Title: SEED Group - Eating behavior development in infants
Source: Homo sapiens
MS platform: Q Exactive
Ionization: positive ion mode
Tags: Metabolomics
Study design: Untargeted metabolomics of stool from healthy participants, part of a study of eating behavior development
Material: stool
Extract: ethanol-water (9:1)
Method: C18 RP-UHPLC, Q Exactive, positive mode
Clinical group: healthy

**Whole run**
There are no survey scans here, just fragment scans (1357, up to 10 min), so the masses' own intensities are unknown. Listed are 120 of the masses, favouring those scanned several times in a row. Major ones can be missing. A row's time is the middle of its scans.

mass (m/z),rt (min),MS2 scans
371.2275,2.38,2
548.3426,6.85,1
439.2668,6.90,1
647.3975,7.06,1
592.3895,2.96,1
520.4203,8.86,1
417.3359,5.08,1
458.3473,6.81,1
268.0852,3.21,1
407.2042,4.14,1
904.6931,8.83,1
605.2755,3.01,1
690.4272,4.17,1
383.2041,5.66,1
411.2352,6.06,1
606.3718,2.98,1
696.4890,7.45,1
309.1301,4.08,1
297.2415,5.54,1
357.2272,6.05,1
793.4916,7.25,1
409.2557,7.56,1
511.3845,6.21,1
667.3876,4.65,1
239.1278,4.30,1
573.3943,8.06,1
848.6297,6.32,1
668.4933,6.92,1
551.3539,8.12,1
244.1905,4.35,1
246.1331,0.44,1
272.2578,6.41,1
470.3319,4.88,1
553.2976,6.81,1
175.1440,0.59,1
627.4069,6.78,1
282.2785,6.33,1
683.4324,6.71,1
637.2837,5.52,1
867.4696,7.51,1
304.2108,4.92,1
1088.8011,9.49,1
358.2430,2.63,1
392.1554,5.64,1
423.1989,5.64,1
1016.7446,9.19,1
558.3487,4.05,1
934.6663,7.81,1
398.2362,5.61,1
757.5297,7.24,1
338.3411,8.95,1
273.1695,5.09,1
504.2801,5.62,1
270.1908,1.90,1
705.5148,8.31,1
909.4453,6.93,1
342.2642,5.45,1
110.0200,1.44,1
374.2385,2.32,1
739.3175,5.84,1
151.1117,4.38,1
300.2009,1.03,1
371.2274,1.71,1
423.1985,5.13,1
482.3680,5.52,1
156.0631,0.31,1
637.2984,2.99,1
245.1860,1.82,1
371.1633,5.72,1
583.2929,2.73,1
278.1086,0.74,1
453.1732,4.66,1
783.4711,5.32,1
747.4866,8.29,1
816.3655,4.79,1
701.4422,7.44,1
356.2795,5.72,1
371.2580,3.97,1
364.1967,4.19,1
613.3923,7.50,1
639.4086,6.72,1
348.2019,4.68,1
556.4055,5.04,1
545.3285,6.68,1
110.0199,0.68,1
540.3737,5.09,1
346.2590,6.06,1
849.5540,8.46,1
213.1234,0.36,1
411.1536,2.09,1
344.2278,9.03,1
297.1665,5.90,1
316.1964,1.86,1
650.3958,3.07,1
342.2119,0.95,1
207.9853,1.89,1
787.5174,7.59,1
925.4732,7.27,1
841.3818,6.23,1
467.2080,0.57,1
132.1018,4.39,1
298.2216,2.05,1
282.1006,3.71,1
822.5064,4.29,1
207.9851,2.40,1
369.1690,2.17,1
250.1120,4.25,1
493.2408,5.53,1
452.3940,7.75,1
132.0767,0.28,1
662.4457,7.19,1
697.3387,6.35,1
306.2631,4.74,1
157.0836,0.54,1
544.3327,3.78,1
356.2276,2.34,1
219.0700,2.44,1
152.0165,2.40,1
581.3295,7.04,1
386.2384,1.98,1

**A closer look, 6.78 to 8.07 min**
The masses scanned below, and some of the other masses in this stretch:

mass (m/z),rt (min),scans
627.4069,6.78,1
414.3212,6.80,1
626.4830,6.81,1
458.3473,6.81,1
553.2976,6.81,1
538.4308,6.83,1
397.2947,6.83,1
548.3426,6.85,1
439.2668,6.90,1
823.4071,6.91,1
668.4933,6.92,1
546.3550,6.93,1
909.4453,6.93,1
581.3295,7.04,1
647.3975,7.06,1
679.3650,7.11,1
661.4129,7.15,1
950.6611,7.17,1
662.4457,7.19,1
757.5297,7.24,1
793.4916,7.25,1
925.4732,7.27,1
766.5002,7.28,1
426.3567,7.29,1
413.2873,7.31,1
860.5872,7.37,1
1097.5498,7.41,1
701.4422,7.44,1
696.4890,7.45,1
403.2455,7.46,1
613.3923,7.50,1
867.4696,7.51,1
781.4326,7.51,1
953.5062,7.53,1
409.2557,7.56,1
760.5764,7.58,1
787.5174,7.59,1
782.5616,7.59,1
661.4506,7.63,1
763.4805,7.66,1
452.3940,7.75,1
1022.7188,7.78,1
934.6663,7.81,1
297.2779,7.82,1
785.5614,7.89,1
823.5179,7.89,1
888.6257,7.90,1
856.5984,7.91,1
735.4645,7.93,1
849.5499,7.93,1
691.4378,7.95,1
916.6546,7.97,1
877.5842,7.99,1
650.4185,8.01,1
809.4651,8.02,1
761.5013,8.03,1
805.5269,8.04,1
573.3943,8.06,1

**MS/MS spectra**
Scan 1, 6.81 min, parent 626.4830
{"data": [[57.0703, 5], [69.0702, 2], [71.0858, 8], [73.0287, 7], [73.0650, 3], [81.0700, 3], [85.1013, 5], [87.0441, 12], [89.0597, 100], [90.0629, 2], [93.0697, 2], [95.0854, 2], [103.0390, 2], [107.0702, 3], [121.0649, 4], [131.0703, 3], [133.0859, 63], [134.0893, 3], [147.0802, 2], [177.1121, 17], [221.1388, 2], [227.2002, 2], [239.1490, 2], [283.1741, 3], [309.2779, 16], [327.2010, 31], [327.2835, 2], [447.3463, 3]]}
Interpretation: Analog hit: Polidocanol | CCCCCCCCCCCCOCCOCCOCCOCCOCCOCCOCCOCCOCCO | [M+NH4]+ | delta +26.0157 | +C2H2. Formula C32H64O10, [M+NH4]+. The link is tentative.
Peak assignments: 57.0703 C4H9+ | 69.0702 C5H9+ | 71.0858 C5H11+ | 73.0650 C4H9O+ | 81.0700 C6H9+ | 85.1013 C6H13+ | 87.0441 C4H7O2+ | 89.0597 C4H9O2+ | 95.0854 C7H11+ | 107.0702 C4H11O3+ | 131.0703 C6H11O3+ | 177.1121 C8H17O4+ | 221.1388 C10H21O5+ | 239.1490 C10H23O6+ | 283.1741 C12H27O7+ | 327.2010 C14H31O8+

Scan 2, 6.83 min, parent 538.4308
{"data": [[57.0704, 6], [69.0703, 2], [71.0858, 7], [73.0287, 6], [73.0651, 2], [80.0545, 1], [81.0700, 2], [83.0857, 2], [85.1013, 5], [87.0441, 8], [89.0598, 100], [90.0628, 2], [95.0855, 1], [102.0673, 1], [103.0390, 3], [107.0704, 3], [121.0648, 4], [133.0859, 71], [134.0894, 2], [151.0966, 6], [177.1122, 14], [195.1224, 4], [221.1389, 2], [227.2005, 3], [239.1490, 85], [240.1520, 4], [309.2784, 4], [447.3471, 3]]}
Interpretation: Ion C28H60NO8+, likely [M+NH4]+ of C28H56O8; structure open. (p = 0.97).
Peak assignments: 57.0704 C4H9+ | 71.0858 C5H11+ | 73.0287 C3H5O2+ | 85.1013 C6H13+ | 87.0441 C4H7O2+ | 151.0966 C6H15O4+ | 195.1224 C8H19O5+ | 239.1490 C10H23O6+

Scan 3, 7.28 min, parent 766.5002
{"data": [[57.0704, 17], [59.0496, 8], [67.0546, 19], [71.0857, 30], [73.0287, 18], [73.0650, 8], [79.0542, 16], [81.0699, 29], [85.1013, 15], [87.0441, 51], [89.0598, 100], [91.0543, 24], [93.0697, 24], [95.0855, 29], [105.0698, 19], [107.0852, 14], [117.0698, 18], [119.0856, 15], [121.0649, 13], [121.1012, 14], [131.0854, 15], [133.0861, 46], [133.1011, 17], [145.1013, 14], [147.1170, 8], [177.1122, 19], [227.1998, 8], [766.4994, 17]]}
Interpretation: Fragments with one fitting formula: 147.1170 C11H15+, 145.1013 C11H13+, 131.0854 C10H11+, 121.1012 C9H13+, 121.0649 C8H9O+, 119.0856 C9H11+, 117.0698 C9H9+, 107.0852 C8H11+, 105.0698 C8H9+, 95.0855 C7H11+, 93.0697 C7H9+, 91.0543 C7H7+, 89.0598 C4H9O2+, 87.0441 C4H7O2+, 85.1013 C6H13+, 81.0699 C6H9+, 79.0542 C6H7+, 73.0650 C4H9O+, 73.0287 C3H5O2+, 71.0857 C5H11+, 67.0546 C5H7+, 59.0496 C3H7O+, 57.0704 C4H9+. Possible markers: 91.0543 (benzyl or tropylium), 89.0598 (polyethylene glycol unit). No formula scored well. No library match.

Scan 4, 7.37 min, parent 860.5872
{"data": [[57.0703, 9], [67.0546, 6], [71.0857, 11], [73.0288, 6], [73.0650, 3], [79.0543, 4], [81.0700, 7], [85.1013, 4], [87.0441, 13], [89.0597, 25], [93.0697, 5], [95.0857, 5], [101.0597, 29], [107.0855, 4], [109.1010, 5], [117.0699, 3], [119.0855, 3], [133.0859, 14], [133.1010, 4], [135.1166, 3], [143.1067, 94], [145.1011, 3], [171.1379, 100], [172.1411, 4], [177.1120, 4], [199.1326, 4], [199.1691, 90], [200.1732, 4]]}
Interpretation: Fragments with one fitting formula: 171.1379 C10H19O2+, 143.1067 C8H15O2+, 101.0597 C5H9O2+, 95.0857 C7H11+, 89.0597 C4H9O2+, 87.0441 C4H7O2+, 81.0700 C6H9+, 73.0288 C3H5O2+, 71.0857 C5H11+, 67.0546 C5H7+, 57.0703 C4H9+. Possible markers: 89.0597 (polyethylene glycol unit). No formula scored well. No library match.

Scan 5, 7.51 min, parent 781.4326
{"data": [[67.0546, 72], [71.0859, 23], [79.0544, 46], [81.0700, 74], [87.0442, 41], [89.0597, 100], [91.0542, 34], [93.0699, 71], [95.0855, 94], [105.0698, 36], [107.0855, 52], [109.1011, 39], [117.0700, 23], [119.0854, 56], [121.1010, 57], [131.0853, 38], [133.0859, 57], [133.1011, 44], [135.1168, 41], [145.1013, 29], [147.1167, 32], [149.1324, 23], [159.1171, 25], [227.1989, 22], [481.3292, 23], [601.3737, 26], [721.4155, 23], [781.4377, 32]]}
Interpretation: Level 4: C41H64O14 | [M+H]+.
Peak assignments: 67.0546 C5H7+ | 71.0859 C5H11+ | 79.0544 C6H7+ | 81.0700 C6H9+ | 87.0442 C4H7O2+ | 89.0597 C4H9O2+ | 91.0542 C7H7+ | 93.0699 C7H9+ | 95.0855 C7H11+ | 105.0698 C8H9+ | 107.0855 C8H11+ | 109.1011 C8H13+ | 117.0700 C9H9+ | 119.0854 C9H11+ | 121.1010 C9H13+ | 131.0853 C10H11+ | 135.1168 C10H15+ | 145.1013 C11H13+ | 147.1167 C11H15+ | 149.1324 C11H17+ | 159.1171 C12H15+ | 601.3737 C35H53O8+ | 721.4155 C39H61O12+ (loss of C2H4O2) | 781.4377 C41H65O14+ (precursor)

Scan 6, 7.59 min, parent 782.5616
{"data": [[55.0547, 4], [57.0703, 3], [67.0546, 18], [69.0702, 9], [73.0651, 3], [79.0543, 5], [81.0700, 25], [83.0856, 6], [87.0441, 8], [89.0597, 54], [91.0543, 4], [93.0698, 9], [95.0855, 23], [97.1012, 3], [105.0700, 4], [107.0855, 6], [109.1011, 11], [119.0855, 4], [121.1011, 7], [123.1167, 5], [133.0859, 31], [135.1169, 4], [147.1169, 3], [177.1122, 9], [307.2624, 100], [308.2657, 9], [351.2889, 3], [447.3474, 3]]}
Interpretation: Composition C38H81NNaO13+; not identified further. Another ion of the same compound would help confirm this. (p = 0.91).
Peak assignments: 55.0547 C4H7+ | 67.0546 C5H7+ | 69.0702 C5H9+ | 79.0543 C6H7+ | 81.0700 C6H9+ | 83.0856 C6H11+ | 87.0441 C4H7O2+ | 89.0597 C4H9O2+ | 91.0543 C7H7+ | 93.0698 C7H9+ | 95.0855 C7H11+ | 105.0700 C8H9+ | 107.0855 C8H11+ | 109.1011 C8H13+ | 119.0855 C9H11+ | 121.1011 C9H13+ | 123.1167 C9H15+ | 177.1122 C8H17O4+ | 307.2624 C20H35O2+

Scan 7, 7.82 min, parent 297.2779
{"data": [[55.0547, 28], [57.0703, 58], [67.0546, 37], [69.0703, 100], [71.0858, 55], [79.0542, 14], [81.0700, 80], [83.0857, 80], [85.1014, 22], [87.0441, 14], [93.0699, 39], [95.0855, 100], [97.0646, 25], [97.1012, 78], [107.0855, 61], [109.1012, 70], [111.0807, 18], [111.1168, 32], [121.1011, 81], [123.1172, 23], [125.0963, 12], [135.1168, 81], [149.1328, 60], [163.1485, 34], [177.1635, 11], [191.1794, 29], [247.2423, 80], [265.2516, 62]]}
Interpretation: Composition C19H37O2+; not identified further. (p = 1.00). Likely class: Fatty Acyls.
Peak assignments: 55.0547 C4H7+ | 57.0703 C4H9+ | 67.0546 C5H7+ | 69.0703 C5H9+ | 71.0858 C5H11+ | 79.0542 C6H7+ | 81.0700 C6H9+ | 83.0857 C6H11+ | 85.1014 C6H13+ | 87.0441 C4H7O2+ | 93.0699 C7H9+ | 95.0855 C7H11+ | 97.0646 C6H9O+ | 97.1012 C7H13+ | 107.0855 C8H11+ | 109.1012 C8H13+ | 111.0807 C7H11O+ | 111.1168 C8H15+ | 121.1011 C9H13+ | 123.1172 C9H15+ | 125.0963 C8H13O+ | 135.1168 C10H15+ | 149.1328 C11H17+ | 163.1485 C12H19+ | 247.2423 C18H31+ | 265.2516 C18H33O+ (loss of CH4O)

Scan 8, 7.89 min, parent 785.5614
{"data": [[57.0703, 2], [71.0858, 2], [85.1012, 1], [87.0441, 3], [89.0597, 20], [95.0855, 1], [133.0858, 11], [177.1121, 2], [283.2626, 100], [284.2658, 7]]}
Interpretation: Likely CCCCCCCCCCCCCCCC(=O)OCCOCCOCCOCCOCCOCCOCCOCCOCCOCCOCCOCCO or a close isomer (C40H80O14, [M+H]+). (p = 0.72).
Peak assignments: 89.0597 C4H9O2+ | 283.2626 C18H35O2+

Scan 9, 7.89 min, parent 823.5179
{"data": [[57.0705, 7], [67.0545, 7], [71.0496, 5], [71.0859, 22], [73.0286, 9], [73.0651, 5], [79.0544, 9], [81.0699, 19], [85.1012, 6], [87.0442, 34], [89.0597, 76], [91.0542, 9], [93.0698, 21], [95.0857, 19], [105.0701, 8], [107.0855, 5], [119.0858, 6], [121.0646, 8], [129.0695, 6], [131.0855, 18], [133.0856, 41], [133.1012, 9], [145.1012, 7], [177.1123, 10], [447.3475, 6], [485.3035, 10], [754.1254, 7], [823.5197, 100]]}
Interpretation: Appears at about the same time as scan 8, and the two masses fit one molecule, C40H80O14, as [M+H]+ there and [M+K]+ here. [M+K]+ of C40H80O14; a weak lead is CCCCCCCCCCCCCCCC(=O)OCCOCCOCCOCCOCCOCCOCCOCCOCCOCCOCCOCCO or something close to it. Another ion of the same compound would help confirm this. (p = 0.64).
Peak assignments: 57.0705 C4H9+ | 67.0545 C5H7+ | 71.0496 C4H7O+ | 71.0859 C5H11+ | 73.0286 C3H5O2+ | 73.0651 C4H9O+ | 79.0544 C6H7+ | 81.0699 C6H9+ | 85.1012 C6H13+ | 87.0442 C4H7O2+ | 89.0597 C4H9O2+ | 91.0542 C7H7+ | 93.0698 C7H9+ | 95.0857 C7H11+ | 105.0701 C8H9+ | 107.0855 C8H11+ | 119.0858 C9H11+ | 121.0646 C8H9O+ | 129.0695 C10H9+ | 131.0855 C10H11+ | 145.1012 C11H13+ | 177.1123 C8H17O4+ | 447.3475 C28H47O4+ | 823.5197 C40H80KO14+ (precursor)

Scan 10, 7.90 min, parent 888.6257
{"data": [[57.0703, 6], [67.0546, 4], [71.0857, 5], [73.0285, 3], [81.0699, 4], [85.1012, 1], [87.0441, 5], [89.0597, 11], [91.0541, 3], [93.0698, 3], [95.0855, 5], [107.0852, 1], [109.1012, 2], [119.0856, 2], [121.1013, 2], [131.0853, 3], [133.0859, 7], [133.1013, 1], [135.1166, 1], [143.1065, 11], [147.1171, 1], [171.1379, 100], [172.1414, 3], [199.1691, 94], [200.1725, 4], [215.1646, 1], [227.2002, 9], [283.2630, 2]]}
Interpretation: Ion C44H90NO16+, likely [M+NH4]+ of C44H86O16; structure open. (p = 0.75).
Peak assignments: 57.0703 C4H9+ | 71.0857 C5H11+ | 81.0699 C6H9+ | 87.0441 C4H7O2+ | 89.0597 C4H9O2+ | 95.0855 C7H11+ | 143.1065 C8H15O2+ | 171.1379 C10H19O2+ | 199.1691 C12H23O2+ | 227.2002 C14H27O2+

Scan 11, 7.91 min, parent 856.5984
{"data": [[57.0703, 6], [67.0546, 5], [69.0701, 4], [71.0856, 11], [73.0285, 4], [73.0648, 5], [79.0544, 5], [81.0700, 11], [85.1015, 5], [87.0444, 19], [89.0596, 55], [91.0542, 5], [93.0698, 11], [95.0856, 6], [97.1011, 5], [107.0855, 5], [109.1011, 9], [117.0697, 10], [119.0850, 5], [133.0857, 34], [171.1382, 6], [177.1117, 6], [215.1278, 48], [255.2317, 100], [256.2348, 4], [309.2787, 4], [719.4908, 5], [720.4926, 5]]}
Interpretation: Ion C43H86NO15+, likely [M+NH4]+ of C43H82O15; structure open. (p = 0.86).
Ranked candidates for C43H82O15 [M+NH4]+: CCCCCCCCCCCCCC(=O)OCCOCCOCCOCCOCCOCCOCCOCCOCCOCCOC(=O)CCCCCCCC(=O)O (in silico), p=0.13 | something else, p=0.87
Peak assignments: 57.0703 C4H9+ | 67.0546 C5H7+ | 69.0701 C5H9+ | 71.0856 C5H11+ | 73.0285 C3H5O2+ | 73.0648 C4H9O+ | 79.0544 C6H7+ | 81.0700 C6H9+ | 85.1015 C6H13+ | 87.0444 C4H7O2+ | 89.0596 C4H9O2+ | 91.0542 C7H7+ | 93.0698 C7H9+ | 95.0856 C7H11+ | 97.1011 C7H13+ | 107.0855 C8H11+ | 109.1011 C8H13+ | 117.0697 C9H9+ | 119.0850 C9H11+ | 171.1382 C10H19O2+ | 177.1117 C8H17O4+ | 215.1278 C11H19O4+ | 255.2317 C16H31O2+ | 309.2787 C20H37O2+

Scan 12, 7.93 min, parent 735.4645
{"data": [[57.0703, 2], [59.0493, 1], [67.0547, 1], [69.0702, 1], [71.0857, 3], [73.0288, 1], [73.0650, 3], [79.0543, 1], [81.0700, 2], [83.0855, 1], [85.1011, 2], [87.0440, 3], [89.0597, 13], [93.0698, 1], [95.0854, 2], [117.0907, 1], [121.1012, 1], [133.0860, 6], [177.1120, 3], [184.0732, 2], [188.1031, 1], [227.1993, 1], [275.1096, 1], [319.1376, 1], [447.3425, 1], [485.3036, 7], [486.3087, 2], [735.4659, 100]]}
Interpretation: Fragments with one fitting formula: 121.1012 C9H13+, 95.0854 C7H11+, 93.0698 C7H9+, 89.0597 C4H9O2+, 87.0440 C4H7O2+, 85.1011 C6H13+, 83.0855 C6H11+, 81.0700 C6H9+, 79.0543 C6H7+, 73.0650 C4H9O+, 73.0288 C3H5O2+, 71.0857 C5H11+, 59.0493 C3H7O+, 57.0703 C4H9+. Possible markers: 89.0597 (polyethylene glycol unit). No formula scored well. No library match.

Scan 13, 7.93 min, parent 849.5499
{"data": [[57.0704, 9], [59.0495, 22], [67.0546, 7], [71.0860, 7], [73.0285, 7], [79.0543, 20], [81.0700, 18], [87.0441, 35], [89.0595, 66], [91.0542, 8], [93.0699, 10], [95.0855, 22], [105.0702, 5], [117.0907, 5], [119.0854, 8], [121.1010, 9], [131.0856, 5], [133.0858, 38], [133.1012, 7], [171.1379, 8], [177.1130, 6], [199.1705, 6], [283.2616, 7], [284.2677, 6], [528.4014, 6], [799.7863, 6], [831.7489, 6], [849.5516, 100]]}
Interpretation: Fragments with one fitting formula: 171.1379 C10H19O2+, 131.0856 C10H11+, 121.1010 C9H13+, 119.0854 C9H11+, 117.0907 C6H13O2+, 105.0702 C8H9+, 95.0855 C7H11+, 93.0699 C7H9+, 91.0542 C7H7+, 89.0595 C4H9O2+, 87.0441 C4H7O2+, 81.0700 C6H9+, 79.0543 C6H7+, 73.0285 C3H5O2+, 71.0860 C5H11+, 67.0546 C5H7+, 59.0495 C3H7O+, 57.0704 C4H9+. Possible markers: 89.0595 (polyethylene glycol unit). No formula scored well. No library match.

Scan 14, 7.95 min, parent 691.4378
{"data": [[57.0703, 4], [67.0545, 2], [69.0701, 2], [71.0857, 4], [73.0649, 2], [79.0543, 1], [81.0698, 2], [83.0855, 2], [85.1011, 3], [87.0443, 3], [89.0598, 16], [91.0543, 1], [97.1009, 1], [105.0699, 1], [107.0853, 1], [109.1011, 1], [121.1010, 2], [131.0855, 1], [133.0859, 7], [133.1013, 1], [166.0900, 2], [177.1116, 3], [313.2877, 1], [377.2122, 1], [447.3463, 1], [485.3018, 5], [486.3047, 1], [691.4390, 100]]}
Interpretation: Fragments with one fitting formula: 131.0855 C10H11+, 121.1010 C9H13+, 107.0853 C8H11+, 105.0699 C8H9+, 97.1009 C7H13+, 89.0598 C4H9O2+, 87.0443 C4H7O2+, 85.1011 C6H13+, 83.0855 C6H11+, 81.0698 C6H9+, 73.0649 C4H9O+, 71.0857 C5H11+, 69.0701 C5H9+, 67.0545 C5H7+, 57.0703 C4H9+. Possible markers: 89.0598 (polyethylene glycol unit). No formula scored well. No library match.

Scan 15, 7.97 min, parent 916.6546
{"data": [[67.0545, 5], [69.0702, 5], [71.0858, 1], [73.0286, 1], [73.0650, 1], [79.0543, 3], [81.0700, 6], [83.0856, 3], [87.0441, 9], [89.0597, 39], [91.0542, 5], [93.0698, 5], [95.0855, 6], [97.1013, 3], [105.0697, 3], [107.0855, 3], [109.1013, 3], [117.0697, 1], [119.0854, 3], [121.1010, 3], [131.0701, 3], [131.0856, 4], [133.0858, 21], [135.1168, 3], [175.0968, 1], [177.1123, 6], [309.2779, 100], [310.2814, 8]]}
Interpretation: Likely CCCCCCCCC=CCCCCCCCC(=O)OCCOCCOCCOCCOCCOCCOCCOCCOCCOCCOCCOCCOCCOCCO or a close isomer (C46H90O16, [M+NH4]+). (p = 0.72).
Peak assignments: 67.0545 C5H7+ | 69.0702 C5H9+ | 81.0700 C6H9+ | 87.0441 C4H7O2+ | 89.0597 C4H9O2+ | 91.0542 C7H7+ | 93.0698 C7H9+ | 95.0855 C7H11+ | 177.1123 C8H17O4+ | 309.2779 C20H37O2+

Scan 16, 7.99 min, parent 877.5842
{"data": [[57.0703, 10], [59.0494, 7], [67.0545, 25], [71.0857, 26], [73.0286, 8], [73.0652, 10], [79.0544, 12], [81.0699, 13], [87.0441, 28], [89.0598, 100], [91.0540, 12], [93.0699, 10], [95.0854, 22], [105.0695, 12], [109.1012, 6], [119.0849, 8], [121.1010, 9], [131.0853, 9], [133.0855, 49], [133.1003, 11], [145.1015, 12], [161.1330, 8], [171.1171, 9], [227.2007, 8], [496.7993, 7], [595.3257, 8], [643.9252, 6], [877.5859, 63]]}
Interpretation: Tentative composition C44H86NaO15+. Another ion of the same compound would help confirm this. (p = 0.54).
Peak assignments: 57.0703 C4H9+ | 59.0494 C3H7O+ | 67.0545 C5H7+ | 71.0857 C5H11+ | 73.0286 C3H5O2+ | 73.0652 C4H9O+ | 79.0544 C6H7+ | 81.0699 C6H9+ | 87.0441 C4H7O2+ | 89.0598 C4H9O2+ | 91.0540 C7H7+ | 93.0699 C7H9+ | 95.0854 C7H11+ | 105.0695 C8H9+ | 109.1012 C8H13+ | 119.0849 C9H11+ | 121.1010 C9H13+ | 131.0853 C10H11+ | 145.1015 C11H13+ | 161.1330 C12H17+ | 171.1171 C13H15+ | 227.2007 C14H27O2+ | 877.5859 C44H86NaO15+ (precursor)

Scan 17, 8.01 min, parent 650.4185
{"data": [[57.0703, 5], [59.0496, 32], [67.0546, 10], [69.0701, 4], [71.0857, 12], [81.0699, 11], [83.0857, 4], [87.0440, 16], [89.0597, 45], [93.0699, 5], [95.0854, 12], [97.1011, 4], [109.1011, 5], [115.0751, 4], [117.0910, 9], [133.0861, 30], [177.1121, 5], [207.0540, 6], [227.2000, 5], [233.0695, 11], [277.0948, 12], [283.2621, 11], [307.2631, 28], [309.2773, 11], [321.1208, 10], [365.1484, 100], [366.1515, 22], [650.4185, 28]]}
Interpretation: Fragments with one fitting formula: 117.0910 C6H13O2+, 95.0854 C7H11+, 89.0597 C4H9O2+, 87.0440 C4H7O2+, 81.0699 C6H9+, 71.0857 C5H11+, 67.0546 C5H7+, 59.0496 C3H7O+, 57.0703 C4H9+. Possible markers: 89.0597 (polyethylene glycol unit). No formula scored well. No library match.

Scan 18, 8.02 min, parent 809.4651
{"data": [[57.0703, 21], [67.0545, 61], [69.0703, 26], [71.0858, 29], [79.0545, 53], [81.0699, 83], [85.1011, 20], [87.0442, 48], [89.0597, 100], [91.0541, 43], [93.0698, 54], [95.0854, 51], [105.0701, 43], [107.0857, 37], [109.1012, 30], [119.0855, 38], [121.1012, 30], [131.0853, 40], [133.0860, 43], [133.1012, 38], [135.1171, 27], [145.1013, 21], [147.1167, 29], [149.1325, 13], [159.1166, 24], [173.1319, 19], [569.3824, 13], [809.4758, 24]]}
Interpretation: Fragments with one fitting formula: 173.1319 C13H17+, 159.1166 C12H15+, 149.1325 C11H17+, 147.1167 C11H15+, 145.1013 C11H13+, 135.1171 C10H15+, 131.0853 C10H11+, 121.1012 C9H13+, 119.0855 C9H11+, 109.1012 C8H13+, 107.0857 C8H11+, 105.0701 C8H9+, 95.0854 C7H11+, 93.0698 C7H9+, 91.0541 C7H7+, 89.0597 C4H9O2+, 87.0442 C4H7O2+, 85.1011 C6H13+, 81.0699 C6H9+, 79.0545 C6H7+, 71.0858 C5H11+, 69.0703 C5H9+, 67.0545 C5H7+, 57.0703 C4H9+. Possible markers: 91.0541 (benzyl or tropylium), 89.0597 (polyethylene glycol unit). No formula scored well. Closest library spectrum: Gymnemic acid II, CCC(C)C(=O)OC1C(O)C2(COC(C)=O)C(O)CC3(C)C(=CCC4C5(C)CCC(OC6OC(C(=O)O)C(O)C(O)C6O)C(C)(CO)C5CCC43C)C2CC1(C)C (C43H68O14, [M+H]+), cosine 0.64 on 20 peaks; too weak to name it.

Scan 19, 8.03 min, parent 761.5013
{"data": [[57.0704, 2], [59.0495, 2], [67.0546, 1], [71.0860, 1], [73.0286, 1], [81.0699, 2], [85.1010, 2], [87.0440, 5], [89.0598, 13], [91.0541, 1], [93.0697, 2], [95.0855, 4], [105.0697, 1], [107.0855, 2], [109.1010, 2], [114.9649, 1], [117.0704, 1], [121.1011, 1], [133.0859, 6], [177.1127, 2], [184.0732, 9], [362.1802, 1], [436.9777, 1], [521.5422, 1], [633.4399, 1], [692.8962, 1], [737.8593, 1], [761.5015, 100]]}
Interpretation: Fragments with one fitting formula: 121.1011 C9H13+, 117.0704 C9H9+, 109.1010 C8H13+, 107.0855 C8H11+, 105.0697 C8H9+, 95.0855 C7H11+, 93.0697 C7H9+, 91.0541 C7H7+, 89.0598 C4H9O2+, 87.0440 C4H7O2+, 85.1010 C6H13+, 81.0699 C6H9+, 73.0286 C3H5O2+, 71.0860 C5H11+, 67.0546 C5H7+, 59.0495 C3H7O+, 57.0704 C4H9+. Possible markers: 89.0598 (polyethylene glycol unit). No formula scored well. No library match.

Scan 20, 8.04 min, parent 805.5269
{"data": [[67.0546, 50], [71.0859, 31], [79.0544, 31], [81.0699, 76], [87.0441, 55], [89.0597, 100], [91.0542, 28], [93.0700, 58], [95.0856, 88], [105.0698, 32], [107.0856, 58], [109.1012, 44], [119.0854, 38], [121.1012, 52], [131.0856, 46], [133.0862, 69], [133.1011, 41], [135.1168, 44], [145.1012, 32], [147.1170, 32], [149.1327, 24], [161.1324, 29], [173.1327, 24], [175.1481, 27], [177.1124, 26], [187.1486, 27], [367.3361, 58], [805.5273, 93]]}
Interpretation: [M+Na]+ of C40H78O14; a weak lead is CCCCCCCCCCCC(=O)OCCOCCOCCOCCOCCOCCOCCOCCOCCOCCOCCOC(=O)CCCCC or something close to it. Another ion of the same compound would help confirm this. (p = 0.51).
Peak assignments: 67.0546 C5H7+ | 71.0859 C5H11+ | 79.0544 C6H7+ | 81.0699 C6H9+ | 87.0441 C4H7O2+ | 89.0597 C4H9O2+ | 91.0542 C7H7+ | 93.0700 C7H9+ | 95.0856 C7H11+ | 105.0698 C8H9+ | 107.0856 C8H11+ | 109.1012 C8H13+ | 119.0854 C9H11+ | 121.1012 C9H13+ | 131.0856 C10H11+ | 135.1168 C10H15+ | 145.1012 C11H13+ | 147.1170 C11H15+ | 149.1327 C11H17+ | 161.1324 C12H17+ | 173.1327 C13H17+ | 175.1481 C13H19+ | 177.1124 C8H17O4+ | 187.1486 C14H19+ | 367.3361 C27H43+ | 805.5273 C40H78NaO14+ (precursor)

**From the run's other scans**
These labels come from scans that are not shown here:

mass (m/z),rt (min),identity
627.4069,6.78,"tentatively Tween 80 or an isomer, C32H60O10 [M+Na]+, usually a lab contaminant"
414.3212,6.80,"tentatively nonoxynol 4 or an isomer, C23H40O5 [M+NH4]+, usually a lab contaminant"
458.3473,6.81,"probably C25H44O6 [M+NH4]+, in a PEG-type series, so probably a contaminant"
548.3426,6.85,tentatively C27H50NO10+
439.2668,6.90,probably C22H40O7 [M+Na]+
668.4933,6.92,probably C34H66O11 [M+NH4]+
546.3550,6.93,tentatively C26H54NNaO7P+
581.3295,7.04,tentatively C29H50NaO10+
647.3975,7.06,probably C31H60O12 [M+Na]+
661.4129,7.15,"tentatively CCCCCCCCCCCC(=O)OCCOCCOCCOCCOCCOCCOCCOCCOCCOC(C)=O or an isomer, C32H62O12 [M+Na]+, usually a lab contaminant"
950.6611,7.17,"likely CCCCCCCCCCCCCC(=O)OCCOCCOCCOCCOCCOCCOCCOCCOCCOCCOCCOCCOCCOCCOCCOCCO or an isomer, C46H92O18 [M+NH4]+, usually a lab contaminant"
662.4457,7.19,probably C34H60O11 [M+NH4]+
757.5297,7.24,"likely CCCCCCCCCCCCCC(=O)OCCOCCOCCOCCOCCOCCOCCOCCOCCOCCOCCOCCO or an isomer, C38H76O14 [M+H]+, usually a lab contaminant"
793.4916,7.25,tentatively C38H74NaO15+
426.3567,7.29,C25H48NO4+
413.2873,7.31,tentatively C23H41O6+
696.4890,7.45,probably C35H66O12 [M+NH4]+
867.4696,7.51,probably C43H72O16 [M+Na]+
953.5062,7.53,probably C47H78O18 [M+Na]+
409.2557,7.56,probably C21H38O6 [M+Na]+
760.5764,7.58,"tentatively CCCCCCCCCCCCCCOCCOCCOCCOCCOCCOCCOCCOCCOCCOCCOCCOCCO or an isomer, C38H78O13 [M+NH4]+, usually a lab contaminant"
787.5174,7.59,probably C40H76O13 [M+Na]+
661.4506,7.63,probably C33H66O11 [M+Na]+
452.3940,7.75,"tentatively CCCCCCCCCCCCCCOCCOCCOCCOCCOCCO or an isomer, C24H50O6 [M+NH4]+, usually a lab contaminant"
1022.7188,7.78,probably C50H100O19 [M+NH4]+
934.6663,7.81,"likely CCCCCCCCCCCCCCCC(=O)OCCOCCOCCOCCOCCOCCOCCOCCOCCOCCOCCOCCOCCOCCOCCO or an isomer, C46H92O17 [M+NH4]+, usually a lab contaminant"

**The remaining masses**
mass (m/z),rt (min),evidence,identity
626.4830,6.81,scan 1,probably C32H64O10 [M+NH4]+
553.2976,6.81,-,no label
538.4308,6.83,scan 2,probably C28H56O8 [M+NH4]+
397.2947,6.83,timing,"probably [M+H]+ of the molecule that gives 414.3212 (tentatively nonoxynol 4 or an isomer), usually a lab contaminant"
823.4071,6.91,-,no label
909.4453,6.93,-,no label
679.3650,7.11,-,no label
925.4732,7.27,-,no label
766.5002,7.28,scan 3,no label
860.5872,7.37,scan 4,no label
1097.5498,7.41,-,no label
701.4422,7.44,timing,probably [M+Na]+ of the molecule that gives 696.4890 (C35H66O12)
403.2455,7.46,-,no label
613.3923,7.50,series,"probably an ethoxylated polymer, in a series with steps of C2H4O"
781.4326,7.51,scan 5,probably C41H64O14 [M+H]+
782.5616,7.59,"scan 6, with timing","probably C38H81NNaO13+, though it may just be [M+NH4]+ of the molecule that gives 787.5174 (C40H76O13)"
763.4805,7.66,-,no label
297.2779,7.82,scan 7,C19H37O2+
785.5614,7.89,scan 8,"likely CCCCCCCCCCCCCCCC(=O)OCCOCCOCCOCCOCCOCCOCCOCCOCCOCCOCCOCCO or an isomer, C40H80O14 [M+H]+, usually a lab contaminant"
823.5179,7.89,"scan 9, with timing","probably [M+K]+ of the molecule that gives 785.5614 (C40H80O14), usually a lab contaminant"
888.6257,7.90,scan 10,probably C44H86O16 [M+NH4]+
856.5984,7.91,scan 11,probably C43H82O15 [M+NH4]+
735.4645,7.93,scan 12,no label
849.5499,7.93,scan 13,no label
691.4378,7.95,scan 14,no label
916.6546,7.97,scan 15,"likely CCCCCCCCC=CCCCCCCCC(=O)OCCOCCOCCOCCOCCOCCOCCOCCOCCOCCOCCOCCOCCOCCO or an isomer, C46H90O16 [M+NH4]+, usually a lab contaminant"
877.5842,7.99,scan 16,tentatively C44H86NaO15+
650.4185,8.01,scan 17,no label
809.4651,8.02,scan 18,no label
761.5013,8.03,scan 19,no label
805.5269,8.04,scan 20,"tentatively CCCCCCCCCCCC(=O)OCCOCCOCCOCCOCCOCCOCCOCCOCCOCCOCCOC(=O)CCCCC or an isomer, C40H78O14 [M+Na]+, usually a lab contaminant"
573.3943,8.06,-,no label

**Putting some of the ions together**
- At 6.80 min, 2 masses probably come from one molecule, tentatively nonoxynol 4 or an isomer (C23H40O5), usually a lab contaminant: 414.3212 [M+NH4]+ and 397.2947 [M+H]+.
- At 7.45 min, 2 masses probably come from one molecule, C35H66O12: 696.4890 [M+NH4]+ and 701.4422 [M+Na]+.
- At 7.89 min, 2 masses probably come from one molecule, likely CCCCCCCCCCCCCCCC(=O)OCCOCCOCCOCCOCCOCCOCCOCCOCCOCCOCCOCCO or an isomer (C40H80O14), usually a lab contaminant: 785.5614 [M+H]+ and 823.5179 [M+K]+.